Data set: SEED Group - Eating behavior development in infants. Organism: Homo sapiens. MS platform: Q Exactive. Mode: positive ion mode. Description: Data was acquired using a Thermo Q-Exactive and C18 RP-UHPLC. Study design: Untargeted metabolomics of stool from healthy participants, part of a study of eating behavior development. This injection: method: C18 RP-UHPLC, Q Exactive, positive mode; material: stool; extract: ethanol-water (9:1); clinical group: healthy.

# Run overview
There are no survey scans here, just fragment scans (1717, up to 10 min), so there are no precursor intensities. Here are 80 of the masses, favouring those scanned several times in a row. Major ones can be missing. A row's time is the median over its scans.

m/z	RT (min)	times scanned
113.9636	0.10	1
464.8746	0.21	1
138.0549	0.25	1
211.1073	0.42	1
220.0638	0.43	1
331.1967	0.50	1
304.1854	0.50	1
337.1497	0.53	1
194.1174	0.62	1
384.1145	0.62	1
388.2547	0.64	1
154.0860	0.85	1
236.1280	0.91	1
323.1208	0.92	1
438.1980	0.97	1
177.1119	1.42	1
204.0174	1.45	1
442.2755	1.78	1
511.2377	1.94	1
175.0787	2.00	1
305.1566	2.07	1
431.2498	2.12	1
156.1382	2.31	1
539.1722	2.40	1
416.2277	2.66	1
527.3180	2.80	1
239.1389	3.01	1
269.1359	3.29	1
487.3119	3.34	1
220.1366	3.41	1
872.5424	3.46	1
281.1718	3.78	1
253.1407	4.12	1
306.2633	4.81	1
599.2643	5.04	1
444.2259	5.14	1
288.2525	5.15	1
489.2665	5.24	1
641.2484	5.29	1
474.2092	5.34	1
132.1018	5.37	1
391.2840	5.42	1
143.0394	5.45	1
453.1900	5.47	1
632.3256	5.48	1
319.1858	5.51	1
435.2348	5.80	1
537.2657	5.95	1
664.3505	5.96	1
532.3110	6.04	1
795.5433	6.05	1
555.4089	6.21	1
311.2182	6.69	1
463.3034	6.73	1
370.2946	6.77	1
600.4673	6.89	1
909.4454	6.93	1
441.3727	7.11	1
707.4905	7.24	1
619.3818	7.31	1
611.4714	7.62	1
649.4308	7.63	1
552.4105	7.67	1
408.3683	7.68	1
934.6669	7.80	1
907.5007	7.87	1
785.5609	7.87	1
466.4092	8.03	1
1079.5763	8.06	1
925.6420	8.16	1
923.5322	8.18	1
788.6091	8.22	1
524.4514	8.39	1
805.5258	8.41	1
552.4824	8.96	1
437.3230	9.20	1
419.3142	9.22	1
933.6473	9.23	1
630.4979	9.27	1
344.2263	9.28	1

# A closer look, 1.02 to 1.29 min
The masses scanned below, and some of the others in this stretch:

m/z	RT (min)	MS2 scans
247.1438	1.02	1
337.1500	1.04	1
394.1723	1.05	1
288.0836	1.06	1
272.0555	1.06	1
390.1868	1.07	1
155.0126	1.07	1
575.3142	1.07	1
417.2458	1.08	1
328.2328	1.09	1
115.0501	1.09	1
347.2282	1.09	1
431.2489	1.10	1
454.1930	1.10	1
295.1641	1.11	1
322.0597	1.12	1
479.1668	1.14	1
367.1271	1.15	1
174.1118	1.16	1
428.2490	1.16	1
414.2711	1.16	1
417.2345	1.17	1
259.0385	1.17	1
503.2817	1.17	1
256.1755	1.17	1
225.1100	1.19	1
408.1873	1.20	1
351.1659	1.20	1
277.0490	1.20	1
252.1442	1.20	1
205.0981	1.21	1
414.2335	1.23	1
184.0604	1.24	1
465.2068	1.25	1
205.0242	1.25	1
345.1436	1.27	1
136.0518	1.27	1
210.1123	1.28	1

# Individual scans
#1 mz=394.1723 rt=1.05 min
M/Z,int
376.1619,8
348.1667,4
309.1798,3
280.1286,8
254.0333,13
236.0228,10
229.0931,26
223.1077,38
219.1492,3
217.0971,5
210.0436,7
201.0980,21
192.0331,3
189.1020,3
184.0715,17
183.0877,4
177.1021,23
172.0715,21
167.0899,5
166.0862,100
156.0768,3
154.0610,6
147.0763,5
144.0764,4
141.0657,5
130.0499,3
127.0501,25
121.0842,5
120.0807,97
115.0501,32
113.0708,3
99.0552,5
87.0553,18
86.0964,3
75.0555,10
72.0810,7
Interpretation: Ion C17H24N5O6+, likely [M+H]+ of C17H23N5O6; structure open. Likely class: Polypeptides.
Candidates for C17H23N5O6 [M+H]+, with the chance of each:
  NCC(=O)NCC(=O)NCC(=O)NCC(=O)NC(Cc1ccccc1)C(=O)O (in silico): 0.22
  other: 0.78
Annotated peaks:
  72.0810 C4H10N+
  75.0555 C2H7N2O+
  87.0553 C3H7N2O+
  99.0552 C4H7N2O+
  115.0501 C4H7N2O2+
  120.0807 C8H10N+
  127.0501 C5H7N2O2+
  141.0657 C6H9N2O2+
  147.0763 C5H11N2O3+
  154.0610 C6H8N3O2+
  166.0862 C9H12NO2+
  172.0715 C6H10N3O3+
  177.1021 C10H13N2O+
  184.0715 C7H10N3O3+
  201.0980 C7H13N4O3+
  217.0971 C12H13N2O2+
  223.1077 C11H15N2O3+
  229.0931 C8H13N4O4+
  280.1286 C13H18N3O4+
  348.1667 C16H22N5O4+
  376.1619 C17H22N5O5+

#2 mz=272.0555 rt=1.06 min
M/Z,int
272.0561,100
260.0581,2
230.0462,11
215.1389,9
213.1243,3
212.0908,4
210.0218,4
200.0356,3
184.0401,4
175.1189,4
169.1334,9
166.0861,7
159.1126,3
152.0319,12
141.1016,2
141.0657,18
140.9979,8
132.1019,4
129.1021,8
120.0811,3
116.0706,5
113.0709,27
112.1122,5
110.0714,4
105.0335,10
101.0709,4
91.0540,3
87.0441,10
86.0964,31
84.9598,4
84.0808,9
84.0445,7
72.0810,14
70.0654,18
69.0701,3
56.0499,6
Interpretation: Ion C9H15NNaO5S+, likely [M+Na]+ of C9H15NO5S; structure open. Likely class: Carboxylic acids and derivatives. This ion alone may not settle the call.
Annotated peaks:
  56.0499 C3H6N+
  69.0701 C5H9+
  70.0654 C4H8N+
  72.0810 C4H10N+
  84.0445 C4H6NO+
  84.0808 C5H10N+
  86.0964 C5H12N+
  87.0441 C4H7O2+
  91.0540 C7H7+
  105.0335 C7H5O+
  112.1122 C7H14N+
  116.0706 C5H10NO2+
  120.0811 C8H10N+
  132.1019 C6H14NO2+
  140.9979 C4H6NaO2S+
  152.0319 C5H7NNaO3+
  166.0861 C9H12NO2+
  184.0401 C6H11NNaO2S+
  200.0356 C6H11NNaO3S+
  230.0462 C7H13NNaO4S+
  272.0561 precursor

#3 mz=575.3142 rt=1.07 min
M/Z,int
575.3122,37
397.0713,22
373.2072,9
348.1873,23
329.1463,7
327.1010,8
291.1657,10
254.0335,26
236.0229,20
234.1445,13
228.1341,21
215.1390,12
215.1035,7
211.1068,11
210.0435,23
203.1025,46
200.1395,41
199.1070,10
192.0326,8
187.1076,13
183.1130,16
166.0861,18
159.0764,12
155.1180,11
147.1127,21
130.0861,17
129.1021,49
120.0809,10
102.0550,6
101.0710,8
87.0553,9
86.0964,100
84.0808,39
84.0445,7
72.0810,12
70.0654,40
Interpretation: Fragments with one fitting formula: 159.0764 C6H11N2O3+, 155.1180 C8H15N2O+, 147.1127 C6H15N2O2+, 130.0861 C6H12NO2+, 129.1021 C6H13N2O+, 120.0809 C8H10N+, 102.0550 C4H8NO2+, 101.0710 C4H9N2O+, 87.0553 C3H7N2O+, 86.0964 C5H12N+, 84.0808 C5H10N+, 84.0445 C4H6NO+, 72.0810 C4H10N+, 70.0654 C4H8N+. Often a marker: 86.0964 (leucine or isoleucine immonium), 84.0808 (lysine or pipecolate immonium), 70.0654 (proline immonium); isomers are possible.

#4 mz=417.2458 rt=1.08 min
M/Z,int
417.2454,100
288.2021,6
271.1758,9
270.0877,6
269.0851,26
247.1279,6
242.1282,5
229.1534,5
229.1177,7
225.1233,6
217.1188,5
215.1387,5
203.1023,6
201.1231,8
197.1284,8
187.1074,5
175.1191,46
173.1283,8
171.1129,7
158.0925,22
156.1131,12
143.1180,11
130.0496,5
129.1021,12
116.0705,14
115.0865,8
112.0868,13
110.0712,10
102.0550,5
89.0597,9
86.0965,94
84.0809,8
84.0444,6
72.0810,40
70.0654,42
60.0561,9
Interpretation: Ion C17H33N6O6+, likely [M+H]+ of C17H32N6O6; structure open. Likely class: Polypeptides.
Annotated peaks:
  70.0654 C4H8N+
  72.0810 C4H10N+
  84.0444 C4H6NO+
  84.0809 C5H10N+
  86.0965 C5H12N+
  89.0597 C4H9O2+
  102.0550 C4H8NO2+
  110.0712 C5H8N3+
  112.0868 C5H10N3+
  115.0865 C5H11N2O+
  116.0705 C5H10NO2+
  129.1021 C6H13N2O+
  130.0496 C5H8NO3+
  143.1180 C7H15N2O+
  156.1131 C7H14N3O+
  158.0925 C6H12N3O2+
  171.1129 C8H15N2O2+
  173.1283 C8H17N2O2+
  175.1191 C6H15N4O2+
  187.1074 C8H15N2O3+
  197.1284 C10H17N2O2+
  201.1231 C9H17N2O3+
  203.1023 C8H15N2O4+
  215.1387 C10H19N2O3+
  225.1233 C11H17N2O3+
  229.1177 C10H17N2O4+
  242.1282 C14H16N3O+
  247.1279 C10H19N2O5+
  271.1758 C12H23N4O3+
  288.2021 C12H26N5O3+
  417.2454 precursor

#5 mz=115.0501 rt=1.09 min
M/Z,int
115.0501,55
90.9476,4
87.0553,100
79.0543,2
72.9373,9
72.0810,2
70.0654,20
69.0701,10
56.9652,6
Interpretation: Ion C4H7N2O2+, likely [M+H]+ of C4H6N2O2; structure open.
Candidates for C4H6N2O2 [M+H]+, with the chance of each:
  2,5-Diketopiperazine, OC1=NCC(O)=NC1: 0.19
  5-hydroxy-3-methyl-1H-imidazol-2-one, Cn1cc(O)[nH]c1=O: 0.06
  other: 0.75
Annotated peaks:
  87.0553 C3H7N2O+
  115.0501 precursor

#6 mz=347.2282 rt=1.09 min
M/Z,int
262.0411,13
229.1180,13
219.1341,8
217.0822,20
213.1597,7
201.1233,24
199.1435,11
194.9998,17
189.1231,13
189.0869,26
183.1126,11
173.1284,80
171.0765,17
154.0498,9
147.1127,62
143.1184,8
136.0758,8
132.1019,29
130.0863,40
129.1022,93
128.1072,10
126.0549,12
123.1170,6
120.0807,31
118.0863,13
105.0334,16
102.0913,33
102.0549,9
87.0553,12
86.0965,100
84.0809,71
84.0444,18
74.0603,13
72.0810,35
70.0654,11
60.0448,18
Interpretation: Ion C15H31N4O5+, likely [M+H]+ of C15H30N4O5; structure open.
Annotated peaks:
  60.0448 C2H6NO+
  70.0654 C4H8N+
  72.0810 C4H10N+
  74.0603 C3H8NO+
  84.0444 C4H6NO+
  84.0809 C5H10N+
  86.0965 C5H12N+
  87.0553 C3H7N2O+
  102.0549 C4H8NO2+
  102.0913 C5H12NO+
  105.0334 C7H5O+
  118.0863 C5H12NO2+
  120.0807 C8H10N+
  123.1170 C9H15+
  126.0549 C6H8NO2+
  128.1072 C7H14NO+
  129.1022 C6H13N2O+
  130.0863 C6H12NO2+
  132.1019 C6H14NO2+
  136.0758 C8H10NO+
  143.1184 C7H15N2O+
  147.1127 C6H15N2O2+
  154.0498 C7H8NO3+
  171.0765 C7H11N2O3+
  173.1284 C8H17N2O2+
  183.1126 C9H15N2O2+
  189.0869 C7H13N2O4+
  189.1231 C8H17N2O3+
  199.1435 C10H19N2O2+
  201.1233 C9H17N2O3+
  213.1597 C11H21N2O2+
  217.0822 C8H13N2O5+
  219.1341 C9H19N2O4+
  229.1180 C10H17N2O4+

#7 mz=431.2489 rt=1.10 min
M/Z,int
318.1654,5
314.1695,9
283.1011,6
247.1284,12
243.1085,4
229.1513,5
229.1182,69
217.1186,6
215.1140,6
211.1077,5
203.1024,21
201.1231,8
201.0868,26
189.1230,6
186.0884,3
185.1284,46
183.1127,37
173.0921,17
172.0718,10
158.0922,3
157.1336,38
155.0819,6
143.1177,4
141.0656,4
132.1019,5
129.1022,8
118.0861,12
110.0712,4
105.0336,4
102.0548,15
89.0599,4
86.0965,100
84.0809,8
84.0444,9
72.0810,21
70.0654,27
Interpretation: Ion C19H35N4O7+, likely [M+H]+ of C19H34N4O7; structure open.
Annotated peaks:
  70.0654 C4H8N+
  72.0810 C4H10N+
  84.0444 C4H6NO+
  84.0809 C5H10N+
  86.0965 C5H12N+
  102.0548 C4H8NO2+
  110.0712 C5H8N3+
  118.0861 C5H12NO2+
  129.1022 C6H13N2O+
  132.1019 C6H14NO2+
  143.1177 C7H15N2O+
  155.0819 C7H11N2O2+
  157.1336 C8H17N2O+
  172.0718 C6H10N3O3+
  173.0921 C7H13N2O3+
  183.1127 C9H15N2O2+
  185.1284 C9H17N2O2+
  189.1230 C8H17N2O3+
  201.0868 C8H13N2O4+
  201.1231 C9H17N2O3+
  203.1024 C8H15N2O4+
  211.1077 C10H15N2O3+
  215.1140 C8H15N4O3+
  217.1186 C9H17N2O4+
  229.1182 C10H17N2O4+
  247.1284 C10H19N2O5+
  314.1695 C14H24N3O5+
  318.1654 C13H24N3O6+

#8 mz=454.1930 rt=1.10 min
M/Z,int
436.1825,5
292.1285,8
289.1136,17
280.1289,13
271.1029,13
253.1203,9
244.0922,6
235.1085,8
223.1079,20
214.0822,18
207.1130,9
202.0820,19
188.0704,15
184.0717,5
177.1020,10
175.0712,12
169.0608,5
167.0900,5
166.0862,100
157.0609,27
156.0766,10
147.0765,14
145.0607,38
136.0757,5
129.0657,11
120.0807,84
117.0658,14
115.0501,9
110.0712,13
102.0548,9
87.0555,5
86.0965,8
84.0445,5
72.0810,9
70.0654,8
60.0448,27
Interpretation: Ion C19H28N5O8+, likely [M+H]+ of C19H27N5O8; structure open. Likely class: Polypeptides.
Annotated peaks:
  60.0448 C2H6NO+
  70.0654 C4H8N+
  72.0810 C4H10N+
  84.0445 C4H6NO+
  86.0965 C5H12N+
  87.0555 C3H7N2O+
  102.0548 C4H8NO2+
  110.0712 C5H8N3+
  115.0501 C4H7N2O2+
  117.0658 C4H9N2O2+
  120.0807 C8H10N+
  129.0657 C5H9N2O2+
  136.0757 C8H10NO+
  145.0607 C5H9N2O3+
  147.0765 C5H11N2O3+
  156.0766 C6H10N3O2+
  157.0609 C6H9N2O3+
  166.0862 C9H12NO2+
  169.0608 C7H9N2O3+
  175.0712 C6H11N2O4+
  177.1020 C10H13N2O+
  184.0717 C7H10N3O3+
  188.0704 C11H10NO2+
  202.0820 C7H12N3O4+
  207.1130 C11H15N2O2+
  214.0822 C8H12N3O4+
  223.1079 C11H15N2O3+
  235.1085 C12H15N2O3+
  244.0922 C9H14N3O5+
  271.1029 C10H15N4O5+
  280.1289 C13H18N3O4+
  289.1136 C10H17N4O6+
  292.1285 C14H18N3O4+
  436.1825 C19H26N5O7+

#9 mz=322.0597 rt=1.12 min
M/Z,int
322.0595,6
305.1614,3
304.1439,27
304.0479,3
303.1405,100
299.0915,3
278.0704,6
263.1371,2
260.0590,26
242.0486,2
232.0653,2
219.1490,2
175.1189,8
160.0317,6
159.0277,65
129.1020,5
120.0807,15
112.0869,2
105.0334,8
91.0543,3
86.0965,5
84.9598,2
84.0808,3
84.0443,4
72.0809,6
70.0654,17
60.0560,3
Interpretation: Fragments with one fitting formula: 120.0807 C8H10N+, 86.0965 C5H12N+, 72.0809 C4H10N+, 70.0654 C4H8N+. Often a marker: 70.0654 (proline immonium); isomers are possible.

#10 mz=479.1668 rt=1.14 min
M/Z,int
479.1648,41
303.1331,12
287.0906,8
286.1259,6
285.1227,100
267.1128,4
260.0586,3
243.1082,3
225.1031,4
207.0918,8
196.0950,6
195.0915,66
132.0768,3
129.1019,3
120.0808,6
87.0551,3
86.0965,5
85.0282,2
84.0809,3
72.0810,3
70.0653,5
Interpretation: Ion C22H27N2O10+, likely [M+H]+ of C22H26N2O10; structure open.
Candidates for C22H26N2O10 [M+H]+, with the chance of each:
  O=C(O)C1OC(OC(CC(O)C(O)CO)c2nccc3c2[nH]c2ccccc23)C(O)C(O)C1O (in silico): 0.14
  O=C(O)C1OC(OC(CC(O)c2nccc3c2[nH]c2ccccc23)C(O)CO)C(O)C(O)C1O (in silico): 0.06
  other: 0.80
Annotated peaks:
  70.0653 C4H8N+
  86.0965 C5H12N+
  120.0808 C8H10N+
  195.0915 C13H11N2+
  207.0918 C14H11N2+
  225.1031 C14H13N2O+
  267.1128 C16H15N2O2+
  285.1227 C16H17N2O3+
  287.0906 C16H15O5+
  303.1331 C16H19N2O4+
  479.1648 precursor

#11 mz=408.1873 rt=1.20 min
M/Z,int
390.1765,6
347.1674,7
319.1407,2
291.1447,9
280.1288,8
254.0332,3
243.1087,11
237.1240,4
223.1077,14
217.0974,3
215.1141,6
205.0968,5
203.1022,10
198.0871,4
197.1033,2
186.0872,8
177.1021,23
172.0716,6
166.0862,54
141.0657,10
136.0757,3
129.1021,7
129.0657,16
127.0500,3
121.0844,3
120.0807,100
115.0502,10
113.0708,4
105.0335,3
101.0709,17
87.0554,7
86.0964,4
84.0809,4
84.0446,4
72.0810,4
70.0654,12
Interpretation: Ion C18H26N5O6+, likely [M+H]+ of C18H25N5O6; structure open. Likely class: Polypeptides.
Annotated peaks:
  70.0654 C4H8N+
  84.0809 C5H10N+
  87.0554 C3H7N2O+
  101.0709 C4H9N2O+
  115.0502 C4H7N2O2+
  120.0807 C8H10N+
  129.0657 C5H9N2O2+
  129.1021 C6H13N2O+
  141.0657 C6H9N2O2+
  166.0862 C9H12NO2+
  172.0716 C6H10N3O3+
  177.1021 C10H13N2O+
  186.0872 C7H12N3O3+
  198.0871 C8H12N3O3+
  203.1022 C8H15N2O4+
  205.0968 C11H13N2O2+
  215.1141 C8H15N4O3+
  223.1077 C11H15N2O3+
  243.1087 C9H15N4O4+
  280.1288 C13H18N3O4+
  291.1447 C14H19N4O3+
  390.1765 C18H24N5O5+

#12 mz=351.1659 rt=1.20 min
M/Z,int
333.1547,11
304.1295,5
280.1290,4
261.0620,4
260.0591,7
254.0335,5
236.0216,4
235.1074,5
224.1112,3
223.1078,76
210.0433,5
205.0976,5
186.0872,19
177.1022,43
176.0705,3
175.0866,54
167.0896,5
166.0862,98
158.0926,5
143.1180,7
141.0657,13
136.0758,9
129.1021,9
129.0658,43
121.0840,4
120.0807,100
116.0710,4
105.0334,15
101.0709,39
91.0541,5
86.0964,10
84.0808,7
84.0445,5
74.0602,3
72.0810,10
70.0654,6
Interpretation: Ion C16H23N4O5+, likely [M+H]+ of C16H22N4O5; structure open. Likely class: Polypeptides.
Candidates for C16H22N4O5 [M+H]+, with the chance of each:
  CC(N)C(=O)NCC(=O)NCC(=O)NC(Cc1ccccc1)C(=O)O (in silico): 0.20
  other: 0.80
Annotated peaks:
  70.0654 C4H8N+
  72.0810 C4H10N+
  84.0445 C4H6NO+
  84.0808 C5H10N+
  86.0964 C5H12N+
  91.0541 C7H7+
  101.0709 C4H9N2O+
  105.0334 C7H5O+
  120.0807 C8H10N+
  129.0658 C5H9N2O2+
  129.1021 C6H13N2O+
  136.0758 C8H10NO+
  141.0657 C6H9N2O2+
  143.1180 C7H15N2O+
  158.0926 C6H12N3O2+
  166.0862 C9H12NO2+
  175.0866 C10H11N2O+
  177.1022 C10H13N2O+
  186.0872 C7H12N3O3+
  205.0976 C11H13N2O2+
  223.1078 C11H15N2O3+
  235.1074 C12H15N2O3+
  304.1295 C15H18N3O4+
  333.1547 C16H21N4O4+

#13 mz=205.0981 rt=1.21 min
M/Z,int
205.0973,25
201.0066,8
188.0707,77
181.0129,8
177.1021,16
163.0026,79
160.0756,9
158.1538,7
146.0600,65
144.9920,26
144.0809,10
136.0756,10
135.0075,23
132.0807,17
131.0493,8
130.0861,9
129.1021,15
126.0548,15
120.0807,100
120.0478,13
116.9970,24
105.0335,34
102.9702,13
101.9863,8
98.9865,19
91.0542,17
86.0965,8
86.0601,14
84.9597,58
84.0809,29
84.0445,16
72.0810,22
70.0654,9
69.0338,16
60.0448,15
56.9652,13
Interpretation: Losses from the precursor: NH3 to 188.0707. Fragments with one fitting formula: 144.0809 C10H10N+, 136.0756 C8H10NO+, 132.0807 C9H10N+, 129.1021 C6H13N2O+, 126.0548 C6H8NO2+, 120.0807 C8H10N+, 91.0542 C7H7+, 86.0601 C4H8NO+, 84.0809 C5H10N+, 84.0445 C4H6NO+, 72.0810 C4H10N+, 70.0654 C4H8N+, 69.0338 C4H5O+, 60.0448 C2H6NO+. Often a marker: 120.0807 (phenylalanine immonium), 91.0542 (benzyl or tropylium), 84.0809 (lysine or pipecolate immonium); isomers are possible.

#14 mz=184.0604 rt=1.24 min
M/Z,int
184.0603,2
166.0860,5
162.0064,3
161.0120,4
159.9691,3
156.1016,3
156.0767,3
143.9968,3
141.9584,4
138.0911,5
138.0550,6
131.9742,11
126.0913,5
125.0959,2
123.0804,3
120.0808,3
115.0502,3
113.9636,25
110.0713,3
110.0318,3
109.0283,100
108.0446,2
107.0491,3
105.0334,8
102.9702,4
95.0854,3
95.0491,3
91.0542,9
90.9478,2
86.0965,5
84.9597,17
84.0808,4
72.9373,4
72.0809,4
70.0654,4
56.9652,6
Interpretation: Tentative composition C8H10NO4+.
Annotated peaks:
  70.0654 C4H8N+
  91.0542 C7H7+
  105.0334 C7H5O+
  109.0283 C6H5O2+
  138.0550 C7H8NO2+
  184.0603 precursor

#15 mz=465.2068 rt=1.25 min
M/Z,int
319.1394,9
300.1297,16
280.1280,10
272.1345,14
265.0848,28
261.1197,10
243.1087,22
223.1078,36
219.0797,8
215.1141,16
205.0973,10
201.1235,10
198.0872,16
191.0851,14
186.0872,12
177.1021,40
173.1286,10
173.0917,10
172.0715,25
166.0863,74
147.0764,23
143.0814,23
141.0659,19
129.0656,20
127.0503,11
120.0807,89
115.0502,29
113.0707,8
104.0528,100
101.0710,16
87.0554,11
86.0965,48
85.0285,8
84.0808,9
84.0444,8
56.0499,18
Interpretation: Fragments with one fitting formula: 173.1286 C8H17N2O2+, 173.0917 C7H13N2O3+, 172.0715 C6H10N3O3+, 147.0764 C5H11N2O3+, 143.0814 C6H11N2O2+, 141.0659 C6H9N2O2+, 129.0656 C5H9N2O2+, 127.0503 C5H7N2O2+, 120.0807 C8H10N+, 115.0502 C4H7N2O2+, 113.0707 C5H9N2O+, 101.0710 C4H9N2O+, 87.0554 C3H7N2O+, 86.0965 C5H12N+, 85.0285 C4H5O2+, 84.0808 C5H10N+, 84.0444 C4H6NO+, 56.0499 C3H6N+. Often a marker: 120.0807 (phenylalanine immonium), 86.0965 (leucine or isoleucine immonium); isomers are possible.

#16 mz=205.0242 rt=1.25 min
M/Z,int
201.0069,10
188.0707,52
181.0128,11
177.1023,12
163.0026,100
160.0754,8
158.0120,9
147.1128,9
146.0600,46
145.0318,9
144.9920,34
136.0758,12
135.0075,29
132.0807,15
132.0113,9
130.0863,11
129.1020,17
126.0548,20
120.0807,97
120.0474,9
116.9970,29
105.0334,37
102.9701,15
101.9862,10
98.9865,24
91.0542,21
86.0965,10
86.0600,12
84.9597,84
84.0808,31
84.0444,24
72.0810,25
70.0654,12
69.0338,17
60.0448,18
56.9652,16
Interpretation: Fragments with one fitting formula: 126.0548 C6H8NO2+, 91.0542 C7H7+, 69.0338 C4H5O+. Often a marker: 91.0542 (benzyl or tropylium); isomers are possible.

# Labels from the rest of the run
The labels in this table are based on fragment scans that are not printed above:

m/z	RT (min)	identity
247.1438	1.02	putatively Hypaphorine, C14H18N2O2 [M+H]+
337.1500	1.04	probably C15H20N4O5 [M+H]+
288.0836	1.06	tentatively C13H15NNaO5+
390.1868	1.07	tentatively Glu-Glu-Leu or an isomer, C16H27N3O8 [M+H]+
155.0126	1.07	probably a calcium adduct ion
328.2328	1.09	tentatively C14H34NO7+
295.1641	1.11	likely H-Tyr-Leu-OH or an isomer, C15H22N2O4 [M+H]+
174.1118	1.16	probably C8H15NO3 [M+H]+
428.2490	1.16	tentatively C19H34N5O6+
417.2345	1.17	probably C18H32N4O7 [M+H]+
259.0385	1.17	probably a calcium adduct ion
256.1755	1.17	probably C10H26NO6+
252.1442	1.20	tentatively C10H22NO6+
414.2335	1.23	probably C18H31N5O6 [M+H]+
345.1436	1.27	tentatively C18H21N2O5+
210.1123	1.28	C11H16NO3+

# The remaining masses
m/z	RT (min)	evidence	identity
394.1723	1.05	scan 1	probably C17H23N5O6 [M+H]+
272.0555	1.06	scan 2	probably C9H15NO5S [M+Na]+
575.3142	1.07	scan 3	unassigned
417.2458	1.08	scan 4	probably C17H32N6O6 [M+H]+
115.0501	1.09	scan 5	probably C4H6N2O2 [M+H]+
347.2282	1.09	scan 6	probably C15H30N4O5 [M+H]+
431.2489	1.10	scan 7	probably C19H34N4O7 [M+H]+
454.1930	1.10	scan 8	probably C19H27N5O8 [M+H]+
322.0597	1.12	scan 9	unassigned
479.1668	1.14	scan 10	probably C22H26N2O10 [M+H]+
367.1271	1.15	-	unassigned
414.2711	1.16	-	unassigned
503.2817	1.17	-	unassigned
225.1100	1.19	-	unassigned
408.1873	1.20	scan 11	probably C18H25N5O6 [M+H]+
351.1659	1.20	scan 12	probably C16H22N4O5 [M+H]+
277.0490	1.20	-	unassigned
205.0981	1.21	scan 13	unassigned
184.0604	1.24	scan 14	tentatively C8H10NO4+
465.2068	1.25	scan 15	unassigned
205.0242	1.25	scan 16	unassigned
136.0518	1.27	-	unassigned